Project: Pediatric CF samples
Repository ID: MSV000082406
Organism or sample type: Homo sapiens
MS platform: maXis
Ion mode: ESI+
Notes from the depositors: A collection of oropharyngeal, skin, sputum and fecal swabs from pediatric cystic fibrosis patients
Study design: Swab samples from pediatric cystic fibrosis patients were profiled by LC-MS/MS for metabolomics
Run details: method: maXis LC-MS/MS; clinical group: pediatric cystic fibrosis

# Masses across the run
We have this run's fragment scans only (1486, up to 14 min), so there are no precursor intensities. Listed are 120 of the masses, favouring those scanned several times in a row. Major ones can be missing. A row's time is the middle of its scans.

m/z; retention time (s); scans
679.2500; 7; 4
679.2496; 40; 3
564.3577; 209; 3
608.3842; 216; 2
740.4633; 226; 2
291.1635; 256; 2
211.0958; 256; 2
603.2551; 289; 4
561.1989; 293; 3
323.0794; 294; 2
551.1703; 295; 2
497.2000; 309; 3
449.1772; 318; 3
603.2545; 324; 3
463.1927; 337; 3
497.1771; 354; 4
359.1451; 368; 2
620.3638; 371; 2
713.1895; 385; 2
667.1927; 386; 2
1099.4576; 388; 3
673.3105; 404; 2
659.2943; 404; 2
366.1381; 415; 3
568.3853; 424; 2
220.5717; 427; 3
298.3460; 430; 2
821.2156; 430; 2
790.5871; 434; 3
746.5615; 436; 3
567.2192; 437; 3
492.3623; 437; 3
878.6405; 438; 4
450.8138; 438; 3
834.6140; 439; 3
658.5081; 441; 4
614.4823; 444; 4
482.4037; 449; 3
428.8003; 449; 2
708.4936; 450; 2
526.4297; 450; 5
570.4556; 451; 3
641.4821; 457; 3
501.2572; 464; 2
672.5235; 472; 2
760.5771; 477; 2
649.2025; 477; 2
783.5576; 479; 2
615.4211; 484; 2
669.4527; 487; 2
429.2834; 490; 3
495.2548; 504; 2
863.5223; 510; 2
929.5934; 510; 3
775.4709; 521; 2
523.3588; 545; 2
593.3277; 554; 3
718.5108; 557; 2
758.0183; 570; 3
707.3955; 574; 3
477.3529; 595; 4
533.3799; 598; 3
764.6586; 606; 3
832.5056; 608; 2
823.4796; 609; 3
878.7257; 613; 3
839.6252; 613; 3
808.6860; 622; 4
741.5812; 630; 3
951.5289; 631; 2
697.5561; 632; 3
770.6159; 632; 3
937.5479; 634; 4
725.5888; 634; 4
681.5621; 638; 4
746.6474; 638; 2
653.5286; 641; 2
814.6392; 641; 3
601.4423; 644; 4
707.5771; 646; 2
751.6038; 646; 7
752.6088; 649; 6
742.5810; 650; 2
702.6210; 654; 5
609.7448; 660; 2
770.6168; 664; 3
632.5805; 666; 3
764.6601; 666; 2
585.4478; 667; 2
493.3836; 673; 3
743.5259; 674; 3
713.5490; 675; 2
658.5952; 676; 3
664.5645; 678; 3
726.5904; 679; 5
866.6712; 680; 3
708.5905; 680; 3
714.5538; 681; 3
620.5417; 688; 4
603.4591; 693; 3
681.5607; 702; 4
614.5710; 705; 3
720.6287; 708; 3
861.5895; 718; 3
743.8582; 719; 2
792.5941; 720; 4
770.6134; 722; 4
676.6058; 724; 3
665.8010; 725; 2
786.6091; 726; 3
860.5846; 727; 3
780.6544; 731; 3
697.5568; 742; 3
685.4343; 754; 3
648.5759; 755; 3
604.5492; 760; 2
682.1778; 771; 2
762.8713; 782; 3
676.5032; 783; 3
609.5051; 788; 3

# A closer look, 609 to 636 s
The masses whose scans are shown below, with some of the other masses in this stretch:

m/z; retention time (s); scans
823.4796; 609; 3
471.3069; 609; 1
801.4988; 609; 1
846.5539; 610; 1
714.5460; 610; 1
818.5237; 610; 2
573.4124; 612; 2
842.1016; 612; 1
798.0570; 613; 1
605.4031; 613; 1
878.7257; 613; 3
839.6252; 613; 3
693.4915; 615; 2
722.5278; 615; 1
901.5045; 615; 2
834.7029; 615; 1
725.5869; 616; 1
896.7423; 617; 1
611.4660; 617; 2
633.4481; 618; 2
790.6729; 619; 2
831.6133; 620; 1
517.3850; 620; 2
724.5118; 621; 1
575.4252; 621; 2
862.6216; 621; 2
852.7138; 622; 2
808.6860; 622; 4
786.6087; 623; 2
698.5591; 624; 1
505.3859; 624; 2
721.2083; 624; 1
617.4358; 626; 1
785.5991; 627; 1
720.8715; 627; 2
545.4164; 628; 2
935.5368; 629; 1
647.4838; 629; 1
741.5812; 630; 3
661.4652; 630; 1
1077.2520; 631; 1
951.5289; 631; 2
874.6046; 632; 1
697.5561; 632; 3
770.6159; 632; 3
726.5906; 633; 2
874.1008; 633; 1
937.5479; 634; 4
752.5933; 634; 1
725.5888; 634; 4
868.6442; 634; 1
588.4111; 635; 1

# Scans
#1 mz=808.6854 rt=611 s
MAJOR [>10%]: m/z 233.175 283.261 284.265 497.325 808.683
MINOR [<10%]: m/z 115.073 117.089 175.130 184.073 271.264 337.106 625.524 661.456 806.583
[M+NH4]+ of C45H90O10; a weak lead is CCCCCCCCCCCCCCCC(=O)OCCOCCOCCOCCOCCOCCOCCOCCOCCCCCCCCCCCCC or something close to it. A better scan would help confirm this. (p = 0.70).
Assigned peaks:
  283.261: C18H35O2+
  808.683: C45H94NO10+ precursor

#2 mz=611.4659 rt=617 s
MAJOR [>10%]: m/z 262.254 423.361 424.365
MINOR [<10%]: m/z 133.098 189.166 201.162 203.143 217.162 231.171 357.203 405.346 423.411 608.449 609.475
Ion formula C39H63O5+; adduct and structure open. A better scan would help confirm this. (p = 0.93).
Assigned peaks:
  201.162: C15H21+
  203.143: C14H19O+
  357.203: C22H29O4+
  423.361: C30H47O+

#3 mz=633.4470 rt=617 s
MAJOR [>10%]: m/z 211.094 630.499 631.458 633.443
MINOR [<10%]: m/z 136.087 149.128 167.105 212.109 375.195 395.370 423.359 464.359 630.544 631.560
Ion formula C39H62NaO5+; adduct and structure open. This ion alone may not settle the call.

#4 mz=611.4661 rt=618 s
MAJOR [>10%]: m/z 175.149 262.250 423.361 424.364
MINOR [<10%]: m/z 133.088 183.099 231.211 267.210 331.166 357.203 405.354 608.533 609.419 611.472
Ion formula C39H63O5+; adduct and structure open. A better scan would help confirm this. (p = 0.93).
Assigned peaks:
  231.211: C17H27+
  267.210: C20H27+
  357.203: C22H29O4+
  405.354: C23H49O5+
  423.361: C30H47O+
  611.472: C39H63O5+ precursor

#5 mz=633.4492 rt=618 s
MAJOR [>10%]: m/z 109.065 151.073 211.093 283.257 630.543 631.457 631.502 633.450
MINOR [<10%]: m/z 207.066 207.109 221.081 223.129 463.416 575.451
Ion formula probably C39H62NaO5+. This ion alone may not settle the call.

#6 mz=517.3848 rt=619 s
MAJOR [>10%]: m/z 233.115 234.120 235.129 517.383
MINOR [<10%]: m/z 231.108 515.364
Ion formula probably C30H54NaO5+. This ion alone may not settle the call. (p = 0.58).
Assigned peaks:
  233.115: C12H18NaO3+
  235.129: C12H20NaO3+
  517.383: C30H54NaO5+ precursor

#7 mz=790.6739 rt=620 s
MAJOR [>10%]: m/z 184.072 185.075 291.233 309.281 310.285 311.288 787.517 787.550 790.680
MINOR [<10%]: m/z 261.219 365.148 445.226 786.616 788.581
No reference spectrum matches. No confident formula.

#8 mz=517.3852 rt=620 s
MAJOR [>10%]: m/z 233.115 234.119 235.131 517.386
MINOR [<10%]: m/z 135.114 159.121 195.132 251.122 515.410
Ion formula probably C30H54NaO5+. This ion alone may not settle the call. (p = 0.56).
Assigned peaks:
  233.115: C14H17O3+
  235.131: C12H20NaO3+
  517.386: C30H54NaO5+ precursor

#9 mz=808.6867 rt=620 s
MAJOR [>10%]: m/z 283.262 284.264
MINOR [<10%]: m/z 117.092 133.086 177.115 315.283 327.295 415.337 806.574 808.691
[M+NH4]+ of C45H90O10; a weak lead is CCCCCCCCCCCCCCCC(=O)OCCOCCOCCOCCOCCOCCOCCOCCOCCCCCCCCCCCCC or something close to it. A better scan would help confirm this. (p = 0.70).
Assigned peaks:
  283.262: C18H35O2+
  808.691: C45H94NO10+ precursor

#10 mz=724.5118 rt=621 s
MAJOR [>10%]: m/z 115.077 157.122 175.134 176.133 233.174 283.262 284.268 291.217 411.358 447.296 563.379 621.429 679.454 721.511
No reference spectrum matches. No confident formula. Mass differences fit C2H7N to 679.454. Fragments with one fitting formula: 157.122 C9H17O2+.

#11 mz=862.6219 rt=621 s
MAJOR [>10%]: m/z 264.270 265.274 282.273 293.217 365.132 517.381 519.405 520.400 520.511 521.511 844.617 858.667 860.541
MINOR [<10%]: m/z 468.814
Ion formula C46H88NO13+; adduct and structure open.

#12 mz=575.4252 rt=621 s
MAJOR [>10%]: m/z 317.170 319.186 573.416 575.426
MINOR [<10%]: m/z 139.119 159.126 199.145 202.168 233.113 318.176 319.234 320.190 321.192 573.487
Likely formula C33H60O6 ([M+Na]+, ion C33H60NaO6+). A better scan would help confirm this. (p = 0.90).
Assigned peaks:
  319.186: C17H28NaO4+
  575.426: C33H60NaO6+ precursor

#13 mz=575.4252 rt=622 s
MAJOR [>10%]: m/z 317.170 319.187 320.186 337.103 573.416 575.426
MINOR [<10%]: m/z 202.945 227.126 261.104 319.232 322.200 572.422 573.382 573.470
Likely formula C33H60O6 ([M+Na]+, ion C33H60NaO6+). A better scan would help confirm this. (p = 0.90).
Assigned peaks:
  227.126: C12H19O4+
  317.170: C17H26NaO4+
  319.187: C17H28NaO4+
  575.426: C33H60NaO6+ precursor

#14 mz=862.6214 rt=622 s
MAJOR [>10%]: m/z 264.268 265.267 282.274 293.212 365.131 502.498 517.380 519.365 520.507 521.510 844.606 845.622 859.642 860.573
Probably Hex2Cer 34:1;O2, C46H87NO13, as [M+H]+. (p = 0.84).
Assigned peaks:
  264.268: C18H34N+
  293.212: C18H29O3+
  502.498: C34H64NO+
  520.507: C34H66NO2+
  845.622: C46H87NO12+•

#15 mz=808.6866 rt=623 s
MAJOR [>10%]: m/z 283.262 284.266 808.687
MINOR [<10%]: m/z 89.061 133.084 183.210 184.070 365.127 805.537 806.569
[M+NH4]+ of C45H90O10; a weak lead is CCCCCCCCCCCCCCCC(=O)OCCOCCOCCOCCOCCOCCOCCOCCOCCCCCCCCCCCCC or something close to it. A better scan would help confirm this. (p = 0.70).
Assigned peaks:
  183.210: C13H27+
  283.262: C18H35O2+
  808.687: C45H94NO10+ precursor

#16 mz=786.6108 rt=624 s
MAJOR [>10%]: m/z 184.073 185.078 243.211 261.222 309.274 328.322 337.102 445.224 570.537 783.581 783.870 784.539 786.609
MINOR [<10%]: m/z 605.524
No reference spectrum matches. No confident formula.

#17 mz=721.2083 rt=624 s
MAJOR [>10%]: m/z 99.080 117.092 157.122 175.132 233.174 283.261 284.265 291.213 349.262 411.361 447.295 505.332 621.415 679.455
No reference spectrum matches. No confident formula. Fragments with one fitting formula: 157.122 C9H17O2+, 99.080 C6H11O+.

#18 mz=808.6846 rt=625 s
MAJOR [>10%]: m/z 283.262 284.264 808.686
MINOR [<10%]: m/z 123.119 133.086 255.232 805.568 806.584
Ion formula probably C45H94NO10+. (p = 0.59).
Assigned peaks:
  255.232: C16H31O2+
  283.262: C18H35O2+
  808.686: C45H94NO10+ precursor
Structure candidates for C45H90O10 [M+NH4]+, most likely first:
  CCCCCCCCCCCCCCCC(=O)OCCOCCOCCOCCOCCOCCOCCOCCOCCCCCCCCCCCCC: 0.48
  other: 0.52

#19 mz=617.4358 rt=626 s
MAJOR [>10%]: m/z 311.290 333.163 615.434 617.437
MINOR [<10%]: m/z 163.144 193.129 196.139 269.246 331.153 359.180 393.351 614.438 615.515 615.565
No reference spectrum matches. No confident formula. Fragments with one fitting formula: 163.144 C7H19N2O2+.

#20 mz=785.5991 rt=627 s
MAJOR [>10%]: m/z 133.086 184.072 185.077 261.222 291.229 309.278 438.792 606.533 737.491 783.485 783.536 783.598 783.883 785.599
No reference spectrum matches. No confident formula. Fragments with one fitting formula: 133.086 C6H13O3+.

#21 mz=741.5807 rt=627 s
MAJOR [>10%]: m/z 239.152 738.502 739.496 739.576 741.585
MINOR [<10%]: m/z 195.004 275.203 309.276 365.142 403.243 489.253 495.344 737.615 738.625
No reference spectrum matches. No confident formula.

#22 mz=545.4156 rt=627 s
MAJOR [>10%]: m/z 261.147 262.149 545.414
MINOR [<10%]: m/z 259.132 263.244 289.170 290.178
Ion formula probably C32H58NaO5+. (p = 0.80)

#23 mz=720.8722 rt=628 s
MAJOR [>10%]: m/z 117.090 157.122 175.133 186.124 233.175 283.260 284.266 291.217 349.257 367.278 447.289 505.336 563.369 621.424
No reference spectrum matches. No confident formula. Fragments with one fitting formula: 157.122 C9H17O2+.

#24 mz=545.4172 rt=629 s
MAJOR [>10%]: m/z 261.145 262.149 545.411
Ion formula probably C32H58NaO5+. (p = 0.80).
Assigned peaks:
  261.145: C14H22NaO3+
  545.411: C32H58NaO5+ precursor

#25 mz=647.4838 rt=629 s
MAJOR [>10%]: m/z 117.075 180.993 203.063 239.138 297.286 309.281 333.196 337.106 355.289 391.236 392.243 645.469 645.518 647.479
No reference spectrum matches. No confident formula.

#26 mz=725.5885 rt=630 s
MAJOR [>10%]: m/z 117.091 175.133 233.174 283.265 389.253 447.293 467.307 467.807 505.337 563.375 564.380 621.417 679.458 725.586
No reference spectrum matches. No confident formula. Fragments with one fitting formula: 117.091 C6H13O2+.

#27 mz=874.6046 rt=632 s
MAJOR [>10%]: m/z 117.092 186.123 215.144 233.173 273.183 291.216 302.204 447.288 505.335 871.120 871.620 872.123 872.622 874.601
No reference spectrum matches. No confident formula. Fragments with one fitting formula: 117.092 C6H13O2+.

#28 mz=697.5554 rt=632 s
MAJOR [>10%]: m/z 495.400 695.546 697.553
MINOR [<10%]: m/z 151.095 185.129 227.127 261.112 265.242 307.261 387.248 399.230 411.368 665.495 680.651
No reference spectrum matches. No confident formula.

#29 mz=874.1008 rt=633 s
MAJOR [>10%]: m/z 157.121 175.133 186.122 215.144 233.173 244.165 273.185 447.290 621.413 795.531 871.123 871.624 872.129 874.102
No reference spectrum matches. No confident formula.

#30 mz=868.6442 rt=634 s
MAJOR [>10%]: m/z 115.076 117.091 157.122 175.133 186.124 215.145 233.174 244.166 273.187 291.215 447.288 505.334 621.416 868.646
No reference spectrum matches. No confident formula. Fragments with one fitting formula: 157.122 C9H17O2+, 117.091 C6H13O2+, 115.076 C6H11O2+.

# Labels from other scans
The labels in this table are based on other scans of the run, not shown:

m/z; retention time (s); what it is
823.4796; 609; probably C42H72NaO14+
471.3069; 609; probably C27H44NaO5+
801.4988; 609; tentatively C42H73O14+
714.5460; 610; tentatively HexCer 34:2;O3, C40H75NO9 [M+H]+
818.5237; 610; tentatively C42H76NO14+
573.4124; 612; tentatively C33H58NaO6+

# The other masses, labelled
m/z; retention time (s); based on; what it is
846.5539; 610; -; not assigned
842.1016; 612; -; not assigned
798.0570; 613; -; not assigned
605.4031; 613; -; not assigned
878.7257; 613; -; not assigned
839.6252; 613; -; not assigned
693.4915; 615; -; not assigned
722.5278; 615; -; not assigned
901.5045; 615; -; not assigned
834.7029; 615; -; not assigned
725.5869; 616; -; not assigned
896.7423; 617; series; likely a PEG-type polymer or detergent, in a series with steps of C2H4O
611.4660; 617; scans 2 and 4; probably C39H63O5+
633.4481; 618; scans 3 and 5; probably C39H62NaO5+
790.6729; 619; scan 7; not assigned
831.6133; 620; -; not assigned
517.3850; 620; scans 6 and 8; tentatively C30H54NaO5+
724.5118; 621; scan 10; not assigned
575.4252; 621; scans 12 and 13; probably C33H60O6 [M+Na]+
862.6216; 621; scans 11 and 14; likely Hex2Cer 34:1;O2, C46H87NO13 [M+H]+
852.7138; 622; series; likely a PEG-type polymer or detergent, in a series with steps of C2H4O
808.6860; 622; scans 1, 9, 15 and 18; tentatively CCCCCCCCCCCCCCCC(=O)OCCOCCOCCOCCOCCOCCOCCOCCOCCCCCCCCCCCCC or an isomer, C45H90O10 [M+NH4]+, usually a lab contaminant
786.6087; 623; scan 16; not assigned
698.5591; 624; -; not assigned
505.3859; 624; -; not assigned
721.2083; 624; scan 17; not assigned
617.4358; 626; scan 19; not assigned
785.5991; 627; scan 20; not assigned
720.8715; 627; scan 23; not assigned
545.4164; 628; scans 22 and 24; tentatively C32H58NaO5+
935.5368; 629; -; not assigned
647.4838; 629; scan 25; not assigned
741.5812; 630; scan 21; not assigned
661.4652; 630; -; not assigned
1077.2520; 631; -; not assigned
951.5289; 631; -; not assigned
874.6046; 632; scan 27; not assigned
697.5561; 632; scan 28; not assigned
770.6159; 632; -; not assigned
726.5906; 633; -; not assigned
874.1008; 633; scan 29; not assigned
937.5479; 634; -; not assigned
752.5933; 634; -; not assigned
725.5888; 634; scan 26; not assigned
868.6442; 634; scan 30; not assigned
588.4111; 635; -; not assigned